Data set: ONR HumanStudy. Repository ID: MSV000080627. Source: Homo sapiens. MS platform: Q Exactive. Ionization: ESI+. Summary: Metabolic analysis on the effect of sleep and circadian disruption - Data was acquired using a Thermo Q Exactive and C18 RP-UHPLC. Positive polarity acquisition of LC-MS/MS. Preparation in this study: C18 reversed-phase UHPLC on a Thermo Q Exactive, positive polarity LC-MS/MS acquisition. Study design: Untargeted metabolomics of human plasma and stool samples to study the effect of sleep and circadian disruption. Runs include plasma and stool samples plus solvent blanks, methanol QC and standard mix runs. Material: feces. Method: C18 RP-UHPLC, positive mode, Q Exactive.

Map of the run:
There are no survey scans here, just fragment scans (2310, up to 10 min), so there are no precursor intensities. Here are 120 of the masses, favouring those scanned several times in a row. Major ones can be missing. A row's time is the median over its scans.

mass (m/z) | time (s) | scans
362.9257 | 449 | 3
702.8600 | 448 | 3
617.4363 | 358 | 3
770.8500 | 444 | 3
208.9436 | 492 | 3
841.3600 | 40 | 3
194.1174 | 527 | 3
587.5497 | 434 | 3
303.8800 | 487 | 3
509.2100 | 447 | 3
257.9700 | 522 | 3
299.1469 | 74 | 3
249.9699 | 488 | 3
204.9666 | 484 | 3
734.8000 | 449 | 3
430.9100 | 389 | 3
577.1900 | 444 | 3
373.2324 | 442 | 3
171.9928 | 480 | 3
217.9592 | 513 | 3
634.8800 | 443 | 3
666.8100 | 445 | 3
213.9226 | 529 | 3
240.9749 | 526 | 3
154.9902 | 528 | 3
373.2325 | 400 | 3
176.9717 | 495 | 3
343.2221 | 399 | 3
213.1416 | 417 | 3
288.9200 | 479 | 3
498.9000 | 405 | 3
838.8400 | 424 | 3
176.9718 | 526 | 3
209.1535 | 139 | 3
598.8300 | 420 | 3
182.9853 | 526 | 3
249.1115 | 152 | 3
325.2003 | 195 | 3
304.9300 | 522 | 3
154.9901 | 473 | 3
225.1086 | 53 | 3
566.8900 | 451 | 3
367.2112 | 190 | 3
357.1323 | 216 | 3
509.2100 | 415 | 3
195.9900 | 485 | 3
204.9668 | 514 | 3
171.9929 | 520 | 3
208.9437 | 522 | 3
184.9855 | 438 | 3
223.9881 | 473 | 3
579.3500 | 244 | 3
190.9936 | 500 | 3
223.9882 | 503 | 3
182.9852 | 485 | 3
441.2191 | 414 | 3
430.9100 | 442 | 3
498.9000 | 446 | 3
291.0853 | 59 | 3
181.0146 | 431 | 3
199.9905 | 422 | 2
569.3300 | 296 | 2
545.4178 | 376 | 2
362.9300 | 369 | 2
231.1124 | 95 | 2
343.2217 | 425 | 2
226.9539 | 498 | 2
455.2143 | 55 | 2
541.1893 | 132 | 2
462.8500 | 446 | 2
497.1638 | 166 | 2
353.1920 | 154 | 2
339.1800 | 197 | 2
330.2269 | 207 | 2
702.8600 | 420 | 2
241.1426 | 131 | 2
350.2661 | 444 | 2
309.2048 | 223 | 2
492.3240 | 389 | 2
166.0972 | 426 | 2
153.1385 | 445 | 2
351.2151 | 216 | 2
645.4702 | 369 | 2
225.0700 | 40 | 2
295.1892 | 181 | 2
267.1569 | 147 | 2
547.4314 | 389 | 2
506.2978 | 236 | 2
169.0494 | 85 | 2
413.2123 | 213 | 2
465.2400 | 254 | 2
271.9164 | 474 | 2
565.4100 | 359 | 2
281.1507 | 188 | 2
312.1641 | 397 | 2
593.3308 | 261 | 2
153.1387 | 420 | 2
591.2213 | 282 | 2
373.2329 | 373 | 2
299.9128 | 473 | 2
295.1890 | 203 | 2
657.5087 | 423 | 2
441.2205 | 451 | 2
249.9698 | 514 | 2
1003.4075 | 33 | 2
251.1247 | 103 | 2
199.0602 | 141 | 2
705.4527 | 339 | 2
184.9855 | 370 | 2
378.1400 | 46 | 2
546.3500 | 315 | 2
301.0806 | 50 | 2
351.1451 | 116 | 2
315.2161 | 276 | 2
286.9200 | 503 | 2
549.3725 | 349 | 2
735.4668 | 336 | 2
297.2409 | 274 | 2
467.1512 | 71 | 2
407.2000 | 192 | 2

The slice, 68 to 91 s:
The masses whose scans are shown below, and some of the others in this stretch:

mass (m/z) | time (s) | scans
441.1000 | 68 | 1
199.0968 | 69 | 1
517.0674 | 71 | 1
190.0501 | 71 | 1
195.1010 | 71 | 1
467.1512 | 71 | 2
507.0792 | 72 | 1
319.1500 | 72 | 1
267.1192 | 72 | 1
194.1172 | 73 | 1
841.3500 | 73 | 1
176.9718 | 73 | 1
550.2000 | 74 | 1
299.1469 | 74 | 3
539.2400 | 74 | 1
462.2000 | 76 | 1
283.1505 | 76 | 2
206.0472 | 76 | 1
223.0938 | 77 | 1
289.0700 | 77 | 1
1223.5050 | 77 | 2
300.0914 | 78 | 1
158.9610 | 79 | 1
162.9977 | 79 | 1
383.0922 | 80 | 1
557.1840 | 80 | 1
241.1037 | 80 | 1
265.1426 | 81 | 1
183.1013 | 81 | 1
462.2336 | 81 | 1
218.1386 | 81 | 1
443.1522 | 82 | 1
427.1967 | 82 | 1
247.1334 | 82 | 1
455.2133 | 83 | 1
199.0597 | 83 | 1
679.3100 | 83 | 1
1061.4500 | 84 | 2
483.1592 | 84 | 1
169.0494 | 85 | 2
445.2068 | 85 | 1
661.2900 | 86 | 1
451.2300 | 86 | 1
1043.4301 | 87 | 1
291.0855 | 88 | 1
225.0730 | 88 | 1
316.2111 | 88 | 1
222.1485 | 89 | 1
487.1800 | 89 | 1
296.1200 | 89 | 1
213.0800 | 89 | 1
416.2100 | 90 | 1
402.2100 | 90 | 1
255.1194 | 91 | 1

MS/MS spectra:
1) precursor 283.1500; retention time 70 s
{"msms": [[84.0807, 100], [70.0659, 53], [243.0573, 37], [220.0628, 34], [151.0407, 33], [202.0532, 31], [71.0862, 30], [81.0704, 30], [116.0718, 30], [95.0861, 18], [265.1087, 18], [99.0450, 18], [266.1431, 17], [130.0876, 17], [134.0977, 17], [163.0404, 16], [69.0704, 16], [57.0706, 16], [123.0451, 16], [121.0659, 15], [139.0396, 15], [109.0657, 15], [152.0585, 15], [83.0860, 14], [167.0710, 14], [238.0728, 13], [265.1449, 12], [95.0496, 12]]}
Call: By mass alone: 123.0451 C7H7O2+, 109.0657 C7H9O+, 99.0450 C5H7O2+, 95.0861 C7H11+, 95.0496 C6H7O+, 84.0807 C5H10N+, 83.0860 C6H11+, 81.0704 C6H9+, 71.0862 C5H11+, 70.0659 C4H8N+, 69.0704 C5H9+, 57.0706 C4H9+.

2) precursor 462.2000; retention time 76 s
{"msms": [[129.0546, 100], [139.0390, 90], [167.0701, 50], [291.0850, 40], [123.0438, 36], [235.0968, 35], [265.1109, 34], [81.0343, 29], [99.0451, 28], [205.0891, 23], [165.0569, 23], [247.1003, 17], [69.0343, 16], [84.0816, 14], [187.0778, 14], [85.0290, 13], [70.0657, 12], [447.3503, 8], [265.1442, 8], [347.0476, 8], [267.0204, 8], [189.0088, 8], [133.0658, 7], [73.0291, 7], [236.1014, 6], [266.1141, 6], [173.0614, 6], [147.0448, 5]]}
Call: By mass alone: 99.0451 C5H7O2+, 85.0290 C4H5O2+, 84.0816 C5H10N+, 81.0343 C5H5O+, 73.0291 C3H5O2+, 70.0657 C4H8N+, 69.0343 C4H5O+.

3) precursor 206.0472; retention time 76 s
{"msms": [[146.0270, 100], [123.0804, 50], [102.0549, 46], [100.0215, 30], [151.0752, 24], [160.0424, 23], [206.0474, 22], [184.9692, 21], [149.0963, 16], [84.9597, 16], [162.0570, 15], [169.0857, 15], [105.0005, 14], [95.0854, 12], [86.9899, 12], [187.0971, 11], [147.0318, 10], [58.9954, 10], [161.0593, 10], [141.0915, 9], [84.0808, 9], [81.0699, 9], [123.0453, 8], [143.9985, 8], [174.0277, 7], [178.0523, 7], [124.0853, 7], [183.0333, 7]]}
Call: C7H12NO4S+; most likely C7H11NO4S as [M+H]+. No structure assigned.
Annotated peaks:
- m/z 58.9954 C2H3S+
- m/z 81.0699 C6H9+
- m/z 84.0808 C5H10N+
- m/z 86.9899 C3H3OS+
- m/z 95.0854 C7H11+
- m/z 100.0215 C4H6NS+
- m/z 102.0549 C4H8NO2+
- m/z 105.0005 C3H5O2S+
- m/z 146.0270 C5H8NO2S+ (loss of C2H4O2)
- m/z 160.0424 C6H10NO2S+ (loss of CH2O2)
- m/z 178.0523 C6H12NO3S+ (loss of CO)
- m/z 206.0474 precursor

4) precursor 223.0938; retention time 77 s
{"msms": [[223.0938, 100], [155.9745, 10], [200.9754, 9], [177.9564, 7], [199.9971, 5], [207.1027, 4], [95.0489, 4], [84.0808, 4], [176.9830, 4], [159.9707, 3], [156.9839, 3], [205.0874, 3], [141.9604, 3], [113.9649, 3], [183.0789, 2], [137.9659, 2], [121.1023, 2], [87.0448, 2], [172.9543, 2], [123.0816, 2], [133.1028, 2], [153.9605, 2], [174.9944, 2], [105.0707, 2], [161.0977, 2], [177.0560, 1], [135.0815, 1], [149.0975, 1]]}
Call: By mass alone: 87.0448 C4H7O2+, 84.0808 C5H10N+.

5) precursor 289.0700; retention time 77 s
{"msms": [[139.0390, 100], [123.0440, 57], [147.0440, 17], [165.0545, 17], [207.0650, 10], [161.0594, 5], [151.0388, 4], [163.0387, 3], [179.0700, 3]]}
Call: C15H13O6+; most likely C15H12O6 as [M+H]+. No structure assigned. Likely class: Flavonoids.
Annotated peaks:
- m/z 123.0440 C7H7O2+
- m/z 139.0390 C7H7O3+
- m/z 147.0440 C9H7O2+
- m/z 161.0594 C10H9O2+
- m/z 165.0545 C9H9O3+
- m/z 207.0650 C11H11O4+ (loss of C4H2O2)
Ranked candidates:
- O=C1C=CC(C2Oc3cc(O)cc(O)c3CC2O)=CC1=O as [M+H]+ (0.18)
- Epigallocatechin, Oc1cc(O)c2c(c1)OC(c1cc(O)c(O)c(O)c1)C(O)C2 as [M+H-H2O]+ (0.05)
- Oc1ccc2c(c1)OC1c3c(O)cc(O)cc3OC2C1O as [M+H]+ (0.03)
- none of these (0.74)

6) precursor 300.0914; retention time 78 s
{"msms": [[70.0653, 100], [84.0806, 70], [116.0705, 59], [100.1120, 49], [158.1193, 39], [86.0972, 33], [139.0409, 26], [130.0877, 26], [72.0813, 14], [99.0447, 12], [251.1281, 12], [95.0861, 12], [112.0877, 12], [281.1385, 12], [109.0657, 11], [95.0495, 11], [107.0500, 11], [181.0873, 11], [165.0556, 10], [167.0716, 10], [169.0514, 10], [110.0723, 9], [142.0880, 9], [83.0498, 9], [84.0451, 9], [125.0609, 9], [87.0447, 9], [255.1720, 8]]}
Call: By mass alone: 116.0705 C5H10NO2+, 109.0657 C7H9O+, 107.0500 C7H7O+, 100.1120 C6H14N+, 99.0447 C5H7O2+, 95.0861 C7H11+, 95.0495 C6H7O+, 87.0447 C4H7O2+, 86.0972 C5H12N+, 84.0806 C5H10N+, 84.0451 C4H6NO+, 83.0498 C5H7O+, 72.0813 C4H10N+, 70.0653 C4H8N+.

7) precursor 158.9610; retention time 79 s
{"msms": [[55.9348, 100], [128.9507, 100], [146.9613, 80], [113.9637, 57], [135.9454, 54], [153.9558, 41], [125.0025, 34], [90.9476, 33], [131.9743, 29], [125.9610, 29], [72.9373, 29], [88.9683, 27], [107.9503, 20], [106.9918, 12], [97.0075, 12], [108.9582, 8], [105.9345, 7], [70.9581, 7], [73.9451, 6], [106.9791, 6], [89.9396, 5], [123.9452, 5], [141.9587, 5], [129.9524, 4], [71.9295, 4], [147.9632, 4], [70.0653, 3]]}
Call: Likely inorganic or metal-containing ion.

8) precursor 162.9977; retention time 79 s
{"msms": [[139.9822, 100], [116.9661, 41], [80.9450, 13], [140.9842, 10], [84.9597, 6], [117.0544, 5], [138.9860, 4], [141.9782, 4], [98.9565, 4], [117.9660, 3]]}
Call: Likely inorganic or metal-containing ion.

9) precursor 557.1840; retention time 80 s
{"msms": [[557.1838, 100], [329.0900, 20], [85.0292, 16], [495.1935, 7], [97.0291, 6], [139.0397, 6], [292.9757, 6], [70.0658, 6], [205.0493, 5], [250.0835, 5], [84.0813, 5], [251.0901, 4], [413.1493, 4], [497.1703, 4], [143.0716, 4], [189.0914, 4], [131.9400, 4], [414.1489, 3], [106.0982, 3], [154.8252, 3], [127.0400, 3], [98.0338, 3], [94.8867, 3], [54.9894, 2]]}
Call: By mass alone: 139.0397 C7H7O3+, 106.0982 C3H12N3O+, 97.0291 C5H5O2+, 85.0292 C4H5O2+, 84.0813 C5H10N+, 70.0658 C4H8N+.

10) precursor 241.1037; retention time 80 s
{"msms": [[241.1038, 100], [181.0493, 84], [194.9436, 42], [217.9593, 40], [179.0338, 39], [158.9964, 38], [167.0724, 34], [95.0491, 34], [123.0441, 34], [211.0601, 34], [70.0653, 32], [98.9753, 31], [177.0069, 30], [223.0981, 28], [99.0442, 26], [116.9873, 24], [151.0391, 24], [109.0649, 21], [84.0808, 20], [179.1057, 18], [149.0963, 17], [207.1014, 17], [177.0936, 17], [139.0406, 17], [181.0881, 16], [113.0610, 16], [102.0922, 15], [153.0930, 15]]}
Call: No confident match or formula.

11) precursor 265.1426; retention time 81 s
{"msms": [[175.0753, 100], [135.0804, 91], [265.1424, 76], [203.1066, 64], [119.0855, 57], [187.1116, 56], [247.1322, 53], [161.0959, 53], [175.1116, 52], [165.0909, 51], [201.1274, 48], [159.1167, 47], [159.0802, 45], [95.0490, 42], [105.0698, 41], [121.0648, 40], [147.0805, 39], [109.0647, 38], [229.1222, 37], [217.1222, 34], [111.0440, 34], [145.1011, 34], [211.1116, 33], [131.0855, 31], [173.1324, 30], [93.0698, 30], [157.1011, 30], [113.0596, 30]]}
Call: Ion formula C15H21O4+; adduct and structure open.
Annotated peaks:
- m/z 93.0698 C7H9+
- m/z 95.0490 C6H7O+
- m/z 105.0698 C8H9+
- m/z 109.0647 C7H9O+
- m/z 111.0440 C6H7O2+
- m/z 113.0596 C6H9O2+
- m/z 119.0855 C9H11+
- m/z 121.0648 C8H9O+
- m/z 131.0855 C10H11+
- m/z 135.0804 C9H11O+
- m/z 145.1011 C11H13+
- m/z 147.0805 C10H11O+
- m/z 157.1011 C12H13+
- m/z 159.0802 C11H11O+
- m/z 159.1167 C12H15+
- m/z 161.0959 C11H13O+
- m/z 165.0909 C10H13O2+
- m/z 173.1324 C13H17+ (loss of C2H4O4)
- m/z 175.0753 C11H11O2+ (loss of C4H10O2)
- m/z 175.1116 C12H15O+ (loss of C3H6O3)
- m/z 187.1116 C13H15O+ (loss of C2H6O3)
- m/z 201.1274 C14H17O+ (loss of CH2O2 + H2O)
- m/z 203.1066 C13H15O2+ (loss of C2H6O2)
- m/z 211.1116 C15H15O+ (loss of 3 H2O)
- m/z 217.1222 C14H17O2+ (loss of CH4O2)
- m/z 229.1222 C15H17O2+ (loss of 2 H2O)
- m/z 247.1322 C15H19O3+ (loss of H2O)
- m/z 265.1424 precursor

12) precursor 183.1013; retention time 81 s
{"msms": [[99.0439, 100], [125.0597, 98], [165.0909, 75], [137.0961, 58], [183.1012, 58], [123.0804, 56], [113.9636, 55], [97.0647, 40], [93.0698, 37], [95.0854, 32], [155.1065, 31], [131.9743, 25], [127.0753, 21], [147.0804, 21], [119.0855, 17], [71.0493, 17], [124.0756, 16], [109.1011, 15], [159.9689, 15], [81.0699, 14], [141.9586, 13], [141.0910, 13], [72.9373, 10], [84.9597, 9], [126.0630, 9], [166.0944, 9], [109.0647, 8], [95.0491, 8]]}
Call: Ion formula C10H15O3+; adduct and structure open.
Annotated peaks:
- m/z 71.0493 C4H7O+
- m/z 81.0699 C6H9+
- m/z 93.0698 C7H9+ (loss of C3H6O3)
- m/z 95.0491 C6H7O+ (loss of C4H8O2)
- m/z 95.0854 C7H11+ (loss of C3H4O3)
- m/z 97.0647 C6H9O+ (loss of C4H6O2)
- m/z 99.0439 C5H7O2+ (loss of C5H8O)
- m/z 109.0647 C7H9O+ (loss of C3H6O2)
- m/z 109.1011 C8H13+ (loss of C2H2O3)
- m/z 119.0855 C9H11+ (loss of CH2O2 + H2O)
- m/z 123.0804 C8H11O+ (loss of C2H4O2)
- m/z 125.0597 C7H9O2+ (loss of C3H6O)
- m/z 127.0753 C7H11O2+ (loss of C3H4O)
- m/z 137.0961 C9H13O+ (loss of CH2O2)
- m/z 141.0910 C8H13O2+ (loss of C2H2O)
- m/z 147.0804 C10H11O+ (loss of 2 H2O)
- m/z 155.1065 C9H15O2+ (loss of CO)
- m/z 165.0909 C10H13O2+ (loss of H2O)
- m/z 183.1012 precursor

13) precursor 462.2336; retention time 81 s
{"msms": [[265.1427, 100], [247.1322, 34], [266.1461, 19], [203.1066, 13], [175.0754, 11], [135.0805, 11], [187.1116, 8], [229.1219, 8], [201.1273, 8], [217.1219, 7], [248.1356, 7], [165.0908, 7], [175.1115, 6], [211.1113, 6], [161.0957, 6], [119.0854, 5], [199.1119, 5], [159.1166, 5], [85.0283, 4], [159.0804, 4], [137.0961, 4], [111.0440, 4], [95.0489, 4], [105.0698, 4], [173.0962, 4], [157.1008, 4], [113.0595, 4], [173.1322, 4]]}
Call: C21H36NO10+; most likely C21H32O10 as [M+NH4]+. No structure assigned.
Annotated peaks:
- m/z 85.0283 C4H5O2+
- m/z 119.0854 C9H11+
- m/z 135.0805 C9H11O+
- m/z 137.0961 C9H13O+
- m/z 159.0804 C11H11O+
- m/z 159.1166 C12H15+
- m/z 161.0957 C11H13O+
- m/z 165.0908 C10H13O2+
- m/z 175.0754 C11H11O2+
- m/z 175.1115 C12H15O+
- m/z 187.1116 C13H15O+
- m/z 199.1119 C14H15O+
- m/z 201.1273 C14H17O+
- m/z 203.1066 C13H15O2+
- m/z 211.1113 C15H15O+
- m/z 217.1219 C14H17O2+
- m/z 229.1219 C15H17O2+
- m/z 247.1322 C15H19O3+
- m/z 265.1427 C15H21O4+
Ranked candidates for C21H32O10 [M+NH4]+:
- dihydrophaseic acid 4-O-glucoside, CC(C=CC1(O)C2(C)COC1(C)CC(OC1OC(CO)C(O)C(O)C1O)C2)=CC(=O)O (0.28)
- CC1C2(OC3OC(CO)C(O)C(O)C3O)CC34CC(=O)OC3(CC(O)C4C)C1(C)CO2 (0.05)
- none of these (0.67)

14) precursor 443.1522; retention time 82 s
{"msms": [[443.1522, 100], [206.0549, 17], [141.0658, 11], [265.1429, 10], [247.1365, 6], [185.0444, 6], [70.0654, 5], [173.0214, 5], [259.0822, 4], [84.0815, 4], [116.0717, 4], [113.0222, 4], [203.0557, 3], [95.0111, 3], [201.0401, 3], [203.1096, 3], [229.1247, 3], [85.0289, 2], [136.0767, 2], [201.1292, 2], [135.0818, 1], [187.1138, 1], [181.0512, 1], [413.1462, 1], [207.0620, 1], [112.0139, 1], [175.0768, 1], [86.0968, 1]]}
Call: By mass alone: 136.0767 C8H10NO+, 116.0717 C5H10NO2+, 86.0968 C5H12N+, 85.0289 C4H5O2+, 84.0815 C5H10N+, 70.0654 C4H8N+.

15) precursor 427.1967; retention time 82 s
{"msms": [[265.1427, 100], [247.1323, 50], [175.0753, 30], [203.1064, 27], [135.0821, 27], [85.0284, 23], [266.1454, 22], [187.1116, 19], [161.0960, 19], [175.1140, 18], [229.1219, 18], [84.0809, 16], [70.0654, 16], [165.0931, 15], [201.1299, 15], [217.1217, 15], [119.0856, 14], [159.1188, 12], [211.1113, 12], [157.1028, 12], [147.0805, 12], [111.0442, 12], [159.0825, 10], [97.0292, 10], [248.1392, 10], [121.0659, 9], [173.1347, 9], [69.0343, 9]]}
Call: Comes out with scan 13, and together they fit one molecule, C21H32O10, as [M+NH4]+ there and [M+H-H2O]+ here. Going by this scan only: Losses from the precursor: C6H10O5 to 265.1427, C6H12O6 to 247.1323. By mass alone: 119.0856 C9H11+, 97.0292 C5H5O2+, 85.0284 C4H5O2+, 84.0809 C5H10N+, 70.0654 C4H8N+, 69.0343 C4H5O+.

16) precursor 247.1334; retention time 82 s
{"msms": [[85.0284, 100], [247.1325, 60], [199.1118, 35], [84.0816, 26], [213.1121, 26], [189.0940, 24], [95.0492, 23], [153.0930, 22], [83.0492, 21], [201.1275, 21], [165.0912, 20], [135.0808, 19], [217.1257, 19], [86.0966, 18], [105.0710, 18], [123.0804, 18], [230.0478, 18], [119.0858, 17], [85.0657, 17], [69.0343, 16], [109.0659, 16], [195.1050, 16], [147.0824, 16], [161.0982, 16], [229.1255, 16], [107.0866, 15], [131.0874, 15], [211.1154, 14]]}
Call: Losses from the precursor: CH2O2 to 201.1275. By mass alone: 119.0858 C9H11+, 107.0866 C8H11+, 86.0966 C5H12N+, 85.0657 C5H9O+, 85.0284 C4H5O2+, 84.0816 C5H10N+, 69.0343 C4H5O+.

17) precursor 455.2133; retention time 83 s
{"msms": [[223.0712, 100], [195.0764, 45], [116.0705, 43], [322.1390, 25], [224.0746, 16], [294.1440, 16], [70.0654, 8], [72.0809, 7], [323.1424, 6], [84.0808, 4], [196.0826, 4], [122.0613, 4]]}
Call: By mass alone: 116.0705 C5H10NO2+, 72.0809 C4H10N+, 70.0654 C4H8N+.

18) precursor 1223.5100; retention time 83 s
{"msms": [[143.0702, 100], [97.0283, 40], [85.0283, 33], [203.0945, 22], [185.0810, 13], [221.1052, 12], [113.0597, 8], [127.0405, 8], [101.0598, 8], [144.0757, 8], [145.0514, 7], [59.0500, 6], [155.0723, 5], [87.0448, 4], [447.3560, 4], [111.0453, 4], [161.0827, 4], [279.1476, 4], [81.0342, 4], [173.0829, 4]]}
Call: By mass alone: 85.0283 C4H5O2+, 59.0500 C3H7O+.

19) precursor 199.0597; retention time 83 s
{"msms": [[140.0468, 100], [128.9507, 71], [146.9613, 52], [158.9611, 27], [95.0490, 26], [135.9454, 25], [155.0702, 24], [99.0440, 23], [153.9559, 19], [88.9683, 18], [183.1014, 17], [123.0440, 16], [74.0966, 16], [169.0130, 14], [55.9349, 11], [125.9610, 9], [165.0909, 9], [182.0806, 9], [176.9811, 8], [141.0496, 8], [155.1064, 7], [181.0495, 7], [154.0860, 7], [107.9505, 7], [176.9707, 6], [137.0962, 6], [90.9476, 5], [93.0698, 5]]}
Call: C9H11O5+; most likely C9H10O5 as [M+H]+. No structure assigned. Some main peaks are unassigned, so the spectrum may be mixed.

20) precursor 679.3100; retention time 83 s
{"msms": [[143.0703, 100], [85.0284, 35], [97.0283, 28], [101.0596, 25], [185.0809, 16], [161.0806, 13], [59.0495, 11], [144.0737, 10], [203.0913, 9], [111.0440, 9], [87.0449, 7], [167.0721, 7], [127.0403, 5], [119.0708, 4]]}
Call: By mass alone: 87.0449 C4H7O2+, 85.0284 C4H5O2+, 59.0495 C3H7O+.

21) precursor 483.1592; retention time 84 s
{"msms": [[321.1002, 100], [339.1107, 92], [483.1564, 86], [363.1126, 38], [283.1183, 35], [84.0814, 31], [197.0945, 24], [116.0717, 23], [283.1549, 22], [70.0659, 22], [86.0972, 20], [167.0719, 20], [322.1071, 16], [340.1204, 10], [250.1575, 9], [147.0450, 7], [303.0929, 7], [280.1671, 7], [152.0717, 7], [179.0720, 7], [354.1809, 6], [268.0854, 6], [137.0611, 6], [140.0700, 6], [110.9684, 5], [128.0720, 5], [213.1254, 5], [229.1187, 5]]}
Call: Comes out with scan 13, and the two masses fit one molecule, C21H32O10, as [M+NH4]+ there and [M+K]+ here. Going by this scan only: By mass alone: 86.0972 C5H12N+, 84.0814 C5H10N+, 70.0659 C4H8N+.

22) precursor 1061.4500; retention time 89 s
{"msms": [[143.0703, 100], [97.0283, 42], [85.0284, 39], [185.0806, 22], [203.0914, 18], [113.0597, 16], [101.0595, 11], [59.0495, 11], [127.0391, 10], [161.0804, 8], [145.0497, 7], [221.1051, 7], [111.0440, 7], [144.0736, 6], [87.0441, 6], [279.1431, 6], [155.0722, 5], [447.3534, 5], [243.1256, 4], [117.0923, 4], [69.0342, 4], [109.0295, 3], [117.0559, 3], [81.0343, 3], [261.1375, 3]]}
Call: By mass alone: 87.0441 C4H7O2+, 85.0284 C4H5O2+, 59.0495 C3H7O+.

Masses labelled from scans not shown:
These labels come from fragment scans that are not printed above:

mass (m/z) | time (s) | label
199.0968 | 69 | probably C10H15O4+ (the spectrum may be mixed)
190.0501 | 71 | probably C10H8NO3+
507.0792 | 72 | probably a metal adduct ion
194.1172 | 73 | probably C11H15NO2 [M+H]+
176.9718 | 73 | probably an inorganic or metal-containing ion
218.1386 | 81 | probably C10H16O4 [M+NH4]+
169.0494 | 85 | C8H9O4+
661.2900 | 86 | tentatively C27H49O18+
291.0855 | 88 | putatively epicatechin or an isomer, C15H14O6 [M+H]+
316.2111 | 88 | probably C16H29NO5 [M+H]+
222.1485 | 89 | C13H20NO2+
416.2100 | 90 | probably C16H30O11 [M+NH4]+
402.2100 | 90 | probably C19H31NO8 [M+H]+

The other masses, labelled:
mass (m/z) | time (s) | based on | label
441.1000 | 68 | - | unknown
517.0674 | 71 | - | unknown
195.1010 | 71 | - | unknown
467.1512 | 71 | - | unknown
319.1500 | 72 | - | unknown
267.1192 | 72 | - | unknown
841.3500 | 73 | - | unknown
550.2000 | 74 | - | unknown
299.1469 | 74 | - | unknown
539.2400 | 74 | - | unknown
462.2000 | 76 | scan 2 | unknown
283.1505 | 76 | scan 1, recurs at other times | unknown (perhaps background, or a peak's tail)
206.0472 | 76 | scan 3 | probably C7H11NO4S [M+H]+
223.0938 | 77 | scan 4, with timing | probably [M+Na]+ of the molecule that gives 218.1386 (C10H16O4)
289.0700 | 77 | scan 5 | probably C15H12O6 [M+H]+
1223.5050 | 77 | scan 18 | unknown
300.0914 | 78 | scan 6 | unknown
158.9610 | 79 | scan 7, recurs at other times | probably an inorganic or metal-containing ion (perhaps background, or a peak's tail)
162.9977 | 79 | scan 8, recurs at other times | probably an inorganic or metal-containing ion (perhaps background, or a peak's tail)
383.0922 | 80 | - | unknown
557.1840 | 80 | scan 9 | unknown
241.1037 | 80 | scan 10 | unknown
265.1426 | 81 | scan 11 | C15H21O4+
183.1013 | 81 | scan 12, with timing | probably [M+H-H2O]+ of the molecule that gives 218.1386 (C10H16O4)
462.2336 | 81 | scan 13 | probably C21H32O10 [M+NH4]+
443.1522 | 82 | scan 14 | unknown
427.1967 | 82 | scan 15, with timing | probably [M+H-H2O]+ of the molecule that gives 462.2336 (C21H32O10)
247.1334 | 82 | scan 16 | unknown
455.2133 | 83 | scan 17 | unknown
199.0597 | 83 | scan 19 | probably C9H10O5 [M+H]+ (the spectrum may be mixed)
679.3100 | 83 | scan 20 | unknown
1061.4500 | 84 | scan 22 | unknown
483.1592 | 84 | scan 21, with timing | probably [M+K]+ of the molecule that gives 462.2336 (C21H32O10)
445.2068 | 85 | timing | probably [M+H]+ of the molecule that gives 462.2336 (C21H32O10)
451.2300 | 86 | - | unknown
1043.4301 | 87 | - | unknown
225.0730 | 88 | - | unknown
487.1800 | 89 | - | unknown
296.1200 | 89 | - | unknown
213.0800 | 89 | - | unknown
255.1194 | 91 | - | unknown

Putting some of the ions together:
- At 81 s, 4 masses probably come from one molecule, C21H32O10: 462.2336 [M+NH4]+, 445.2068 [M+H]+, 483.1592 [M+K]+ and 427.1967 [M+H-H2O]+.
- At 81 s, 3 masses probably come from one molecule, C10H16O4: 218.1386 [M+NH4]+, 223.0938 [M+Na]+ and 183.1013 [M+H-H2O]+.